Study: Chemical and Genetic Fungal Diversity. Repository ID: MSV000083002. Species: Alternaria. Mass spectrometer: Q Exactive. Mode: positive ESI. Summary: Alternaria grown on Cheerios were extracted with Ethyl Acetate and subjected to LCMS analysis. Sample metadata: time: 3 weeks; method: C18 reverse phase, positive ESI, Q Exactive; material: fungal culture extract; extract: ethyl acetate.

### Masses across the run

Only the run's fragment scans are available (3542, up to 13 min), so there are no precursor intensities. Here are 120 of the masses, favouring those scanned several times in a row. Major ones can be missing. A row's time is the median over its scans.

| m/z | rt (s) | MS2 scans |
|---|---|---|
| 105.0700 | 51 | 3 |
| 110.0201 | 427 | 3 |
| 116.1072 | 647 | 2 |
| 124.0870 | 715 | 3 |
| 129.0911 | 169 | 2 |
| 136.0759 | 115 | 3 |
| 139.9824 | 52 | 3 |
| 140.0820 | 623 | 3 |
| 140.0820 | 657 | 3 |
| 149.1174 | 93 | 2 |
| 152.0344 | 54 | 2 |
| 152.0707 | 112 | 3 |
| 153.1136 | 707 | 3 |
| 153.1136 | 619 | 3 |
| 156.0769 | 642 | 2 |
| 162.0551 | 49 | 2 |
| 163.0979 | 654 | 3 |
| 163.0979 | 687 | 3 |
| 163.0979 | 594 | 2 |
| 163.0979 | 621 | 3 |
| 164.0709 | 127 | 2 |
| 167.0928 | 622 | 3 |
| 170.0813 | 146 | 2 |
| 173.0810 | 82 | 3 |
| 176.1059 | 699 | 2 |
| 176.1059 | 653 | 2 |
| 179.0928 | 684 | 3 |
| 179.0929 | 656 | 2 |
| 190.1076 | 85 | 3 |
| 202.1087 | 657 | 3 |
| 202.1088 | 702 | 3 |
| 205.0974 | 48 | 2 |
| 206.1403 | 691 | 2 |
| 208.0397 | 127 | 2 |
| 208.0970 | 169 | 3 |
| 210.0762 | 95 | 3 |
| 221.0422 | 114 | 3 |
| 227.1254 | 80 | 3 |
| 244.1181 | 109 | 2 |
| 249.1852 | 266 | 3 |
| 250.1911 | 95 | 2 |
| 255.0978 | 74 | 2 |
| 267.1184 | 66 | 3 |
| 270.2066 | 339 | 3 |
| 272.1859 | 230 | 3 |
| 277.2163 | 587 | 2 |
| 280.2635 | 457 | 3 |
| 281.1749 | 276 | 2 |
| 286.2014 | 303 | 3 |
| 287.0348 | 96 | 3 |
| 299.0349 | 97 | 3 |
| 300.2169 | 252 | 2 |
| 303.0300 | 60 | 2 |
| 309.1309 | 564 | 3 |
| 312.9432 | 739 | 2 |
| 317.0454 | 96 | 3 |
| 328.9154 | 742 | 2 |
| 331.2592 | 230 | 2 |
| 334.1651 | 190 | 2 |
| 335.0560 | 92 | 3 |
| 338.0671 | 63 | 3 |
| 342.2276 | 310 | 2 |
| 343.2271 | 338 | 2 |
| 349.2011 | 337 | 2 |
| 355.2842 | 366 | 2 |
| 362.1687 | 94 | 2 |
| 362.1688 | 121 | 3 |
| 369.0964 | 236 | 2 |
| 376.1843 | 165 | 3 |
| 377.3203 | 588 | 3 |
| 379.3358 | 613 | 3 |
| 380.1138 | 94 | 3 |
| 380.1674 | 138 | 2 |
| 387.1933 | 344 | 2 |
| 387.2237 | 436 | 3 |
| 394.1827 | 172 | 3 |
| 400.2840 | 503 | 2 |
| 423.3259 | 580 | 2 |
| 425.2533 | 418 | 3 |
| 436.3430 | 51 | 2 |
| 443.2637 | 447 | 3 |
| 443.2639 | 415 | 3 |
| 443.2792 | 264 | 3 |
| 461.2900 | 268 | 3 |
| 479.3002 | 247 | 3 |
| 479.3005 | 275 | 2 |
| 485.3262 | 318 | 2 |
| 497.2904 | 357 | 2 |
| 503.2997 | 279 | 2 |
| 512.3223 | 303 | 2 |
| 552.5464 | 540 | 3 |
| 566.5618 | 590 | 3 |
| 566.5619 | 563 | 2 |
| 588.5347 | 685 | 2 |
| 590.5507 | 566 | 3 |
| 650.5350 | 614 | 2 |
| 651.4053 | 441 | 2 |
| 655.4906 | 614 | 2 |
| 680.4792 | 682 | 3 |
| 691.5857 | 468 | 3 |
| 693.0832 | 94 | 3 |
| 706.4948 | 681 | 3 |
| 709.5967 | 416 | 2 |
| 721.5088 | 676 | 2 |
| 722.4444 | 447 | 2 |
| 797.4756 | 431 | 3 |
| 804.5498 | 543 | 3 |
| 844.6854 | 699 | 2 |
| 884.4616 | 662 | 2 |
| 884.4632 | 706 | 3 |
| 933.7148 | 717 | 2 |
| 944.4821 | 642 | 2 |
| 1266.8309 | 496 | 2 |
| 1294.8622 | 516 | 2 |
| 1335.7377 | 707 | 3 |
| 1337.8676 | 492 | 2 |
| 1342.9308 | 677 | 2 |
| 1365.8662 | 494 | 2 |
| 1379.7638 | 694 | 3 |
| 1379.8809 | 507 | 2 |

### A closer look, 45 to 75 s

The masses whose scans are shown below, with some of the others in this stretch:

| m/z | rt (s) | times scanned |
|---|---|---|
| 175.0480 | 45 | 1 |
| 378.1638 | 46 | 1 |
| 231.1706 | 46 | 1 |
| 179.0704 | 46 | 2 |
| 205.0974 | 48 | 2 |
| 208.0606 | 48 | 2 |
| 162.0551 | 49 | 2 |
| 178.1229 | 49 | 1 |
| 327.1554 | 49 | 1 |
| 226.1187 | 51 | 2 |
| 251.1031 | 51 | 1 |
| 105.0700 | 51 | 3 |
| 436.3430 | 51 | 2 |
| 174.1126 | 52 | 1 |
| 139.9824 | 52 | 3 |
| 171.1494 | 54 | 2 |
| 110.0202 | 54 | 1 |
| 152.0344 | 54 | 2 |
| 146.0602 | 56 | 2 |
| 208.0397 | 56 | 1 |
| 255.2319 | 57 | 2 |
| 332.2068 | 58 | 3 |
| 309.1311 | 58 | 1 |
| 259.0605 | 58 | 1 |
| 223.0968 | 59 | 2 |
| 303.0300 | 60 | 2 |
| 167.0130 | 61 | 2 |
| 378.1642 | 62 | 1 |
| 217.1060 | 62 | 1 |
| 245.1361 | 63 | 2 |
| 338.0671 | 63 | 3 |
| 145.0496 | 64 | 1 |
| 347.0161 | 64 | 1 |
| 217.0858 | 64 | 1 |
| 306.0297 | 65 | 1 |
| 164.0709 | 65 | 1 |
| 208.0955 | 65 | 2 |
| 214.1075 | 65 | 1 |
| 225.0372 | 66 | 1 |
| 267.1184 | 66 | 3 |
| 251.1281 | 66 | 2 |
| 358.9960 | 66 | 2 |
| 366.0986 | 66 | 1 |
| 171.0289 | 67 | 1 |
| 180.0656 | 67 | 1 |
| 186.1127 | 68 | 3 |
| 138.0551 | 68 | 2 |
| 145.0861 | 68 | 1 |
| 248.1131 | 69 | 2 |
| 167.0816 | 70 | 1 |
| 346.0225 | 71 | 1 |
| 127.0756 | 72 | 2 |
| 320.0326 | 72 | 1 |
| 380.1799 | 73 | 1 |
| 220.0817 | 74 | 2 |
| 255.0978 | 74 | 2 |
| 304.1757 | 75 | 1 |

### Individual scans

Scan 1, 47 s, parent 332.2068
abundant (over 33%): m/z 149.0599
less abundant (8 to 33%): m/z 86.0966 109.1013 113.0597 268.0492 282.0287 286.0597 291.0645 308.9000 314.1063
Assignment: Ion formula probably C16H30NO6+. A better scan would help confirm this. Confidence 0.79.

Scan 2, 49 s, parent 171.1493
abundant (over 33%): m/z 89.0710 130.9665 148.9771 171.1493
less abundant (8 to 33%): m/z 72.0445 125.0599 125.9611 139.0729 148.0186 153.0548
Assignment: Ion formula probably C9H19N2O+.

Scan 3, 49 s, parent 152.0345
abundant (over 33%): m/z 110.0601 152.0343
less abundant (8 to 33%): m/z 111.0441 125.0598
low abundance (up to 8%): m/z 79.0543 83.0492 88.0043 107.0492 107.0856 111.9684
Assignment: Unknown.

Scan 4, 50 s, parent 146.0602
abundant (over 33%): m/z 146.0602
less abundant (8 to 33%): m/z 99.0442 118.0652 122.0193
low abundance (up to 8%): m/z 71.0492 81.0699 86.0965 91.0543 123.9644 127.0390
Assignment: Ion formula probably C9H8NO+. Possibly formed in the source.

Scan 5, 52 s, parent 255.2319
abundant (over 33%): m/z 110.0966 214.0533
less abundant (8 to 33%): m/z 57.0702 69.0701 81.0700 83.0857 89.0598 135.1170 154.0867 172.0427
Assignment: Composition C16H31O2+; not identified further. Confidence 1.00.

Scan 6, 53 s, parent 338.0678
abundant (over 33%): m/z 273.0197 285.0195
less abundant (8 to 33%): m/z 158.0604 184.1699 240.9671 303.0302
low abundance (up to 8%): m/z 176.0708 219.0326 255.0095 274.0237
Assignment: C12H18Cl2N3O4+; most likely C12H14Cl2N2O4 as [M+NH4]+. No structure assigned. Confidence 0.85. Likely class: Benzene and substituted derivatives.
Chance of each structure for C12H14Cl2N2O4 [M+NH4]+: NC(=O)c1ccc(C(O)C(CO)NC(=O)C(Cl)Cl)cc1: 0.18; O=CNc1ccc(C(O)C(CO)NC(=O)C(Cl)Cl)cc1 (in silico): 0.12; something else: 0.70

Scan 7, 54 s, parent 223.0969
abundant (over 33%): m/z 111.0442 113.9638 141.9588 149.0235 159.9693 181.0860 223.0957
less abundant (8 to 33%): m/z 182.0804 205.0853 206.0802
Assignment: Precursor loses H2O to 205.0853, C2H2O to 181.0860. By mass alone: 111.0442 C6H7O2+.

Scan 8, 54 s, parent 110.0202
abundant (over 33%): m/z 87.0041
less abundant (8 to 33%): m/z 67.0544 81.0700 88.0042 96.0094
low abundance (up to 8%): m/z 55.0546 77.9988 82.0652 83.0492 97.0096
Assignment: Unassigned.

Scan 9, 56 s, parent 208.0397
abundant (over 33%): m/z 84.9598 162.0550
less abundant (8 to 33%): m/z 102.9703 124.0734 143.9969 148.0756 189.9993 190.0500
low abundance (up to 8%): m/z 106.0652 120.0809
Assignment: Not annotated.

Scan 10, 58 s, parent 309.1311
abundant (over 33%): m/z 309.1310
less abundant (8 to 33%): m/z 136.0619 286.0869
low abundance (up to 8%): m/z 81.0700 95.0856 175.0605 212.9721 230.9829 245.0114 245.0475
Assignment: Ion formula probably C14H22NaO6+. Another ion of the same compound would help confirm this.

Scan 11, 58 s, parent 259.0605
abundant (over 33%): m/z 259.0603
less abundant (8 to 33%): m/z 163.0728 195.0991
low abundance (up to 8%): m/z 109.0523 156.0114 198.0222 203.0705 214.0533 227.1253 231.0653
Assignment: Composition C14H11O5+; not identified further. A better scan would help confirm this.

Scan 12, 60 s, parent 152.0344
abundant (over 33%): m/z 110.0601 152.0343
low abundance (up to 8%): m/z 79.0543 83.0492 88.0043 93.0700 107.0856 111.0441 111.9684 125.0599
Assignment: No annotation.

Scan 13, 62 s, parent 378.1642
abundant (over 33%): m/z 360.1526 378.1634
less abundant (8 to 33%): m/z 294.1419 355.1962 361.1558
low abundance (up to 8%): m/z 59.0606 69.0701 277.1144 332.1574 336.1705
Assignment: Ion formula probably C16H25N3NaO6+. A better scan would help confirm this. Confidence 0.70.

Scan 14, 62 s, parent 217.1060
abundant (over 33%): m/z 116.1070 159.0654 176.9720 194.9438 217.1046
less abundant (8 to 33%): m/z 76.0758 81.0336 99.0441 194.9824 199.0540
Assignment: By mass alone: 159.0654 C7H11O4+, 99.0441 C5H7O2+, 81.0336 C5H5O+, 76.0758 C3H10NO+.

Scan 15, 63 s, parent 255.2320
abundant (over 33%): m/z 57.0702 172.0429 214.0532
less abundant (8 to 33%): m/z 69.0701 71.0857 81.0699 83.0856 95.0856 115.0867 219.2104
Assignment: Precursor loses 2 H2O to 219.2104. By mass alone: 95.0856 C7H11+, 83.0856 C6H11+, 81.0699 C6H9+, 69.0701 C5H9+, 57.0702 C4H9+.

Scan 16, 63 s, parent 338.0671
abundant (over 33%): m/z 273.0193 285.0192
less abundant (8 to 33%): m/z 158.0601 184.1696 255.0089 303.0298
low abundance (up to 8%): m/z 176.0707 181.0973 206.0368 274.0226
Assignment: C12H18Cl2N3O4+; most likely C12H14Cl2N2O4 as [M+NH4]+. No structure assigned. Confidence 0.86.
Chance of each structure for C12H14Cl2N2O4 [M+NH4]+: NC(=O)c1ccc(C(O)C(CO)NC(=O)C(Cl)Cl)cc1: 0.18; O=CNc1ccc(C(O)C(CO)NC(=O)C(Cl)Cl)cc1 (in silico): 0.12; something else: 0.70

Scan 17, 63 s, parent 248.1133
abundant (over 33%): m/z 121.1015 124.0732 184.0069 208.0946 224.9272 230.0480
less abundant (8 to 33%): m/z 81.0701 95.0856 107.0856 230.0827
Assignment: Ion formula probably C10H18NO6+. A better scan would help confirm this.

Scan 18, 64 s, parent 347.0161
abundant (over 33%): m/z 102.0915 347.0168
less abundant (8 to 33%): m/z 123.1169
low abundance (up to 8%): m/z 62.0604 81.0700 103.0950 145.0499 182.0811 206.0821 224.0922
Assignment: By mass alone: 145.0499 C6H9O4+, 102.0915 C5H12NO+, 81.0700 C6H9+, 62.0604 C2H8NO+.

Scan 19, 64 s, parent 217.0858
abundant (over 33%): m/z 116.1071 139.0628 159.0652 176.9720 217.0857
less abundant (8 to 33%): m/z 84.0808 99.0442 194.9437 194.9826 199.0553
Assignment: By mass alone: 99.0442 C5H7O2+, 84.0808 C5H10N+. Possible markers: 84.0808 (lysine or pipecolate immonium).

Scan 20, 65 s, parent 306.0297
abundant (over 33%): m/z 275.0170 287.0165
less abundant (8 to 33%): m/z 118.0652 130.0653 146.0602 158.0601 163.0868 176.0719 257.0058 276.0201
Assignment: By mass alone: 130.0653 C9H8N+, 118.0652 C8H8N+. Possible markers: 130.0653 (indole methylene).

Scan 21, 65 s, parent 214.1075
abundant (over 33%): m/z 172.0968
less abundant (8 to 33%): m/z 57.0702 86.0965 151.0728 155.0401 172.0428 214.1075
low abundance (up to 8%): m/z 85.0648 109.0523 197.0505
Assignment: C10H16NO4+; most likely C10H15NO4 as [M+H]+. No structure assigned. Confidence 0.76.

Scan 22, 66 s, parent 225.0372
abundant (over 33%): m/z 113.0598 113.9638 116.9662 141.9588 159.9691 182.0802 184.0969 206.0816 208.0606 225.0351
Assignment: By mass alone: 113.0598 C6H9O2+.

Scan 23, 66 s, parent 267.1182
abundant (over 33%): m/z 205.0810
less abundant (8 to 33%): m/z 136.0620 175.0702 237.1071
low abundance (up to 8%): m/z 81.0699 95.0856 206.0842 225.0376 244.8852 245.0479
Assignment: C8H16N6NaO3+; most likely C8H16N6O3 as [M+Na]+. No structure assigned. A better scan would help confirm this. Confidence 0.71.
Chance of each structure for C8H16N6O3 [M+Na]+: COCN(COC)c1nc(N)nc(NCO)n1: 0.29; COCNc1nc(NCO)nc(NCOC)n1: 0.06; COCNc1nc(N)nc(N(CO)COC)n1: 0.03; something else: 0.62

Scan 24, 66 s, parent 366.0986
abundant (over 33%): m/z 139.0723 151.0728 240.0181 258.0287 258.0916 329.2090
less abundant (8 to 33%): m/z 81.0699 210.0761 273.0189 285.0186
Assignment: By mass alone: 81.0699 C6H9+.

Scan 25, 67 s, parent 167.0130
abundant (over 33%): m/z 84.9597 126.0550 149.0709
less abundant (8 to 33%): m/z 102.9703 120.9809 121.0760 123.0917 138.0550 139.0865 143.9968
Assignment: Likely calcium adduct ion: CaC5H7N2O2+. Confidence 0.65.

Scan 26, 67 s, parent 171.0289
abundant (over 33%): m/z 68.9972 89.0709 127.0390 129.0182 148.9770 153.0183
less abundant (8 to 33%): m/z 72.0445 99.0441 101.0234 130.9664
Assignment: C7H7O5+; most likely C7H6O5 as [M+H]+. No structure assigned. Confidence 0.77.

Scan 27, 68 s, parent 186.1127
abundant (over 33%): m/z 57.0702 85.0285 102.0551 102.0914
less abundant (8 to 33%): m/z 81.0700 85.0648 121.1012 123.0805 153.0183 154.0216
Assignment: C9H16NO3+; most likely C9H15NO3 as [M+H]+. No structure assigned. Confidence 0.81.
Chance of each structure for C9H15NO3 [M+H]+: CC(=O)CC(=O)NC(=O)CC(C)C (in silico): 0.07; 2-methyl-N-(3-oxobutanoyl)butanamide, CCC(C)C(=O)NC(=O)CC(C)=O: 0.06; N-(3-oxobutanoyl)pentanamide, CCCCC(=O)NC(=O)CC(C)=O: 0.04; something else: 0.83

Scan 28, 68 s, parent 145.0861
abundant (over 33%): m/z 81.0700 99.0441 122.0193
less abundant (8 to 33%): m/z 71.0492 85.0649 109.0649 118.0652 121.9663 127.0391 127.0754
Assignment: C7H13O3+; most likely C7H12O3 as [M+H]+. No structure assigned. Confidence 0.89.

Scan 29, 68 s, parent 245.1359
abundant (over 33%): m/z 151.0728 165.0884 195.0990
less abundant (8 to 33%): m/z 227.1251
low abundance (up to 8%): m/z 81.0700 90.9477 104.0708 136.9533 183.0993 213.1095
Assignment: Elutes with scan 23, and the two masses fit one molecule, C8H16N6O3, as [M+Na]+ there and [M+H]+ here. The ion is then C8H17N6O3+.

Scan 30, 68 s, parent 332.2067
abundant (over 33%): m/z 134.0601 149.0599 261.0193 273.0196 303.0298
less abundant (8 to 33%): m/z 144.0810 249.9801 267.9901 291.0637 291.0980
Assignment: Ion formula probably C16H30NO6+. Some main peaks are unassigned, so the spectrum may be mixed.

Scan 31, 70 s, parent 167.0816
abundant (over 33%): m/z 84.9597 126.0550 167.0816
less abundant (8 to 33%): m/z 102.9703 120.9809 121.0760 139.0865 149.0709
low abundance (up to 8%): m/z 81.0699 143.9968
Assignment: Composition C8H11N2O2+; not identified further. Confidence 0.99.

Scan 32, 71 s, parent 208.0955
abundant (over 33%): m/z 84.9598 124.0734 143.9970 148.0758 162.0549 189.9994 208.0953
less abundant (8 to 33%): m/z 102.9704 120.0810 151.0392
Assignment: Precursor loses C2H6O to 162.0549. By mass alone: 120.0810 C8H10N+. Possible markers: 120.0810 (phenylalanine immonium).

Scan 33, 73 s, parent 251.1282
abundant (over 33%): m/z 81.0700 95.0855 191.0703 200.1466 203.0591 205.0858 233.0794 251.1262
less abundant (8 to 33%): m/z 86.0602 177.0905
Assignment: Precursor loses C2H6O to 205.0858. By mass alone: 95.0855 C7H11+, 86.0602 C4H8NO+, 81.0700 C6H9+.

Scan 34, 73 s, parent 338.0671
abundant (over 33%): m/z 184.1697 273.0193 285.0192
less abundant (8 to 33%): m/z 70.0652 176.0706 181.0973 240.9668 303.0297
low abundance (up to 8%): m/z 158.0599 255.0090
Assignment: C12H18Cl2N3O4+; most likely C12H14Cl2N2O4 as [M+NH4]+. No structure assigned. Confidence 0.82.
Chance of each structure for C12H14Cl2N2O4 [M+NH4]+: NC(=O)c1ccc(C(O)C(CO)NC(=O)C(Cl)Cl)cc1: 0.18; O=CNc1ccc(C(O)C(CO)NC(=O)C(Cl)Cl)cc1 (in silico): 0.12; something else: 0.70

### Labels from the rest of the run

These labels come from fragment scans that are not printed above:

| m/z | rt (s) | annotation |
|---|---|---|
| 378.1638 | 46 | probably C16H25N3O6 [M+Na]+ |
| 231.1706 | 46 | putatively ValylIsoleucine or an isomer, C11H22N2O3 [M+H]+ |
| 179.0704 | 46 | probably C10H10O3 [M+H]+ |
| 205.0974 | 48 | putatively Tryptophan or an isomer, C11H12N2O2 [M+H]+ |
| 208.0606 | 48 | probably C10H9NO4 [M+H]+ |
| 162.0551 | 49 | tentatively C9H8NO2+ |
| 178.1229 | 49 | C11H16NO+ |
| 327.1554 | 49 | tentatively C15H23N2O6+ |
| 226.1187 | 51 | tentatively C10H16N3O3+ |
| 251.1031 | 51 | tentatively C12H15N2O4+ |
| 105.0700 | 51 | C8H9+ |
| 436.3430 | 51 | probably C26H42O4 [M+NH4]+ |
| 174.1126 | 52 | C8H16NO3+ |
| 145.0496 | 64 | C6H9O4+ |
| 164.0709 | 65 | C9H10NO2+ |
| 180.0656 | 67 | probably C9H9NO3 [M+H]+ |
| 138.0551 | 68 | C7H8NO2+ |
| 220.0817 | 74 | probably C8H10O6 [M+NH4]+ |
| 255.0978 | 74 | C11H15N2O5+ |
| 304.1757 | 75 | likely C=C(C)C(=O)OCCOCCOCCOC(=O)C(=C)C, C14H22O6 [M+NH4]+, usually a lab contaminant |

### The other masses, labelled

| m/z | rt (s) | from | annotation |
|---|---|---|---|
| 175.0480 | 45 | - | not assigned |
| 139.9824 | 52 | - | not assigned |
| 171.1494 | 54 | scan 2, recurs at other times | tentatively C9H19N2O+ (perhaps background, or a peak's tail) |
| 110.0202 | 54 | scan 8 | not assigned |
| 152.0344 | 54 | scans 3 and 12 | not assigned |
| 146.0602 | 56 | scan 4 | tentatively C9H8NO+ |
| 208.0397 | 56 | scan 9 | not assigned |
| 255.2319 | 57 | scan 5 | C16H31O2+ |
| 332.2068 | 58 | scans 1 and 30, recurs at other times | tentatively C16H30NO6+ (perhaps background, or a peak's tail) |
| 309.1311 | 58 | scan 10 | tentatively C14H22NaO6+ |
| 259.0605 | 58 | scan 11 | probably C14H11O5+ |
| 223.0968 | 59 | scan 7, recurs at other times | not assigned (perhaps background, or a peak's tail) |
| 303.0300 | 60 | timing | probably [M+H-H2O]+ of the molecule that gives 338.0671 (C12H14Cl2N2O4) |
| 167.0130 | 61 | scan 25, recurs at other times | probably a calcium adduct ion (perhaps background, or a peak's tail) |
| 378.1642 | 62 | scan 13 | tentatively C16H25N3NaO6+ |
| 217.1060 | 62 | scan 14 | not assigned |
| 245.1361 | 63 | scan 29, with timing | probably [M+H]+ of the molecule that gives 267.1184 (C8H16N6O3) |
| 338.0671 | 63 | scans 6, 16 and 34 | probably C12H14Cl2N2O4 [M+NH4]+ |
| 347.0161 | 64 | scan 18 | not assigned |
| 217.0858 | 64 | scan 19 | not assigned |
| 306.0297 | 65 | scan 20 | not assigned |
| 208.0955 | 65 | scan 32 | not assigned |
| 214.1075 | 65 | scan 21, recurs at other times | probably C10H15NO4 [M+H]+ (perhaps background, or a peak's tail) |
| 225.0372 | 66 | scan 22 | not assigned |
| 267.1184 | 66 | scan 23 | probably C8H16N6O3 [M+Na]+ |
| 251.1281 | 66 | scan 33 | not assigned |
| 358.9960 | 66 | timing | probably [M+K]+ of the molecule that gives 338.0671 (C12H14Cl2N2O4) |
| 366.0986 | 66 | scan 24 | not assigned |
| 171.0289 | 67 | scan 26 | probably C7H6O5 [M+H]+ |
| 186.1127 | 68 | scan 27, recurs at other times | probably C9H15NO3 [M+H]+ (perhaps background, or a peak's tail) |
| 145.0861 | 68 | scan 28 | probably C7H12O3 [M+H]+ |
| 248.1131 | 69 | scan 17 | tentatively C10H18NO6+ |
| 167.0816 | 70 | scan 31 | C8H11N2O2+ |
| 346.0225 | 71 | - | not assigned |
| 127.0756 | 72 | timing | probably [M+H-H2O]+ of the molecule that gives 145.0861 (C7H12O3) |
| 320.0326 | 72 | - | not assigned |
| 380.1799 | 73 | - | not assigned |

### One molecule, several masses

- At 63 s, 3 masses probably come from one molecule, C12H14Cl2N2O4: 338.0671 [M+NH4]+, 358.9960 [M+K]+ and 303.0300 [M+H-H2O]+.
- At 66 s, 2 masses probably come from one molecule, C8H16N6O3: 267.1184 [M+Na]+ and 245.1361 [M+H]+.
- At 68 s, 2 masses probably come from one molecule, C7H12O3: 145.0861 [M+H]+ and 127.0756 [M+H-H2O]+.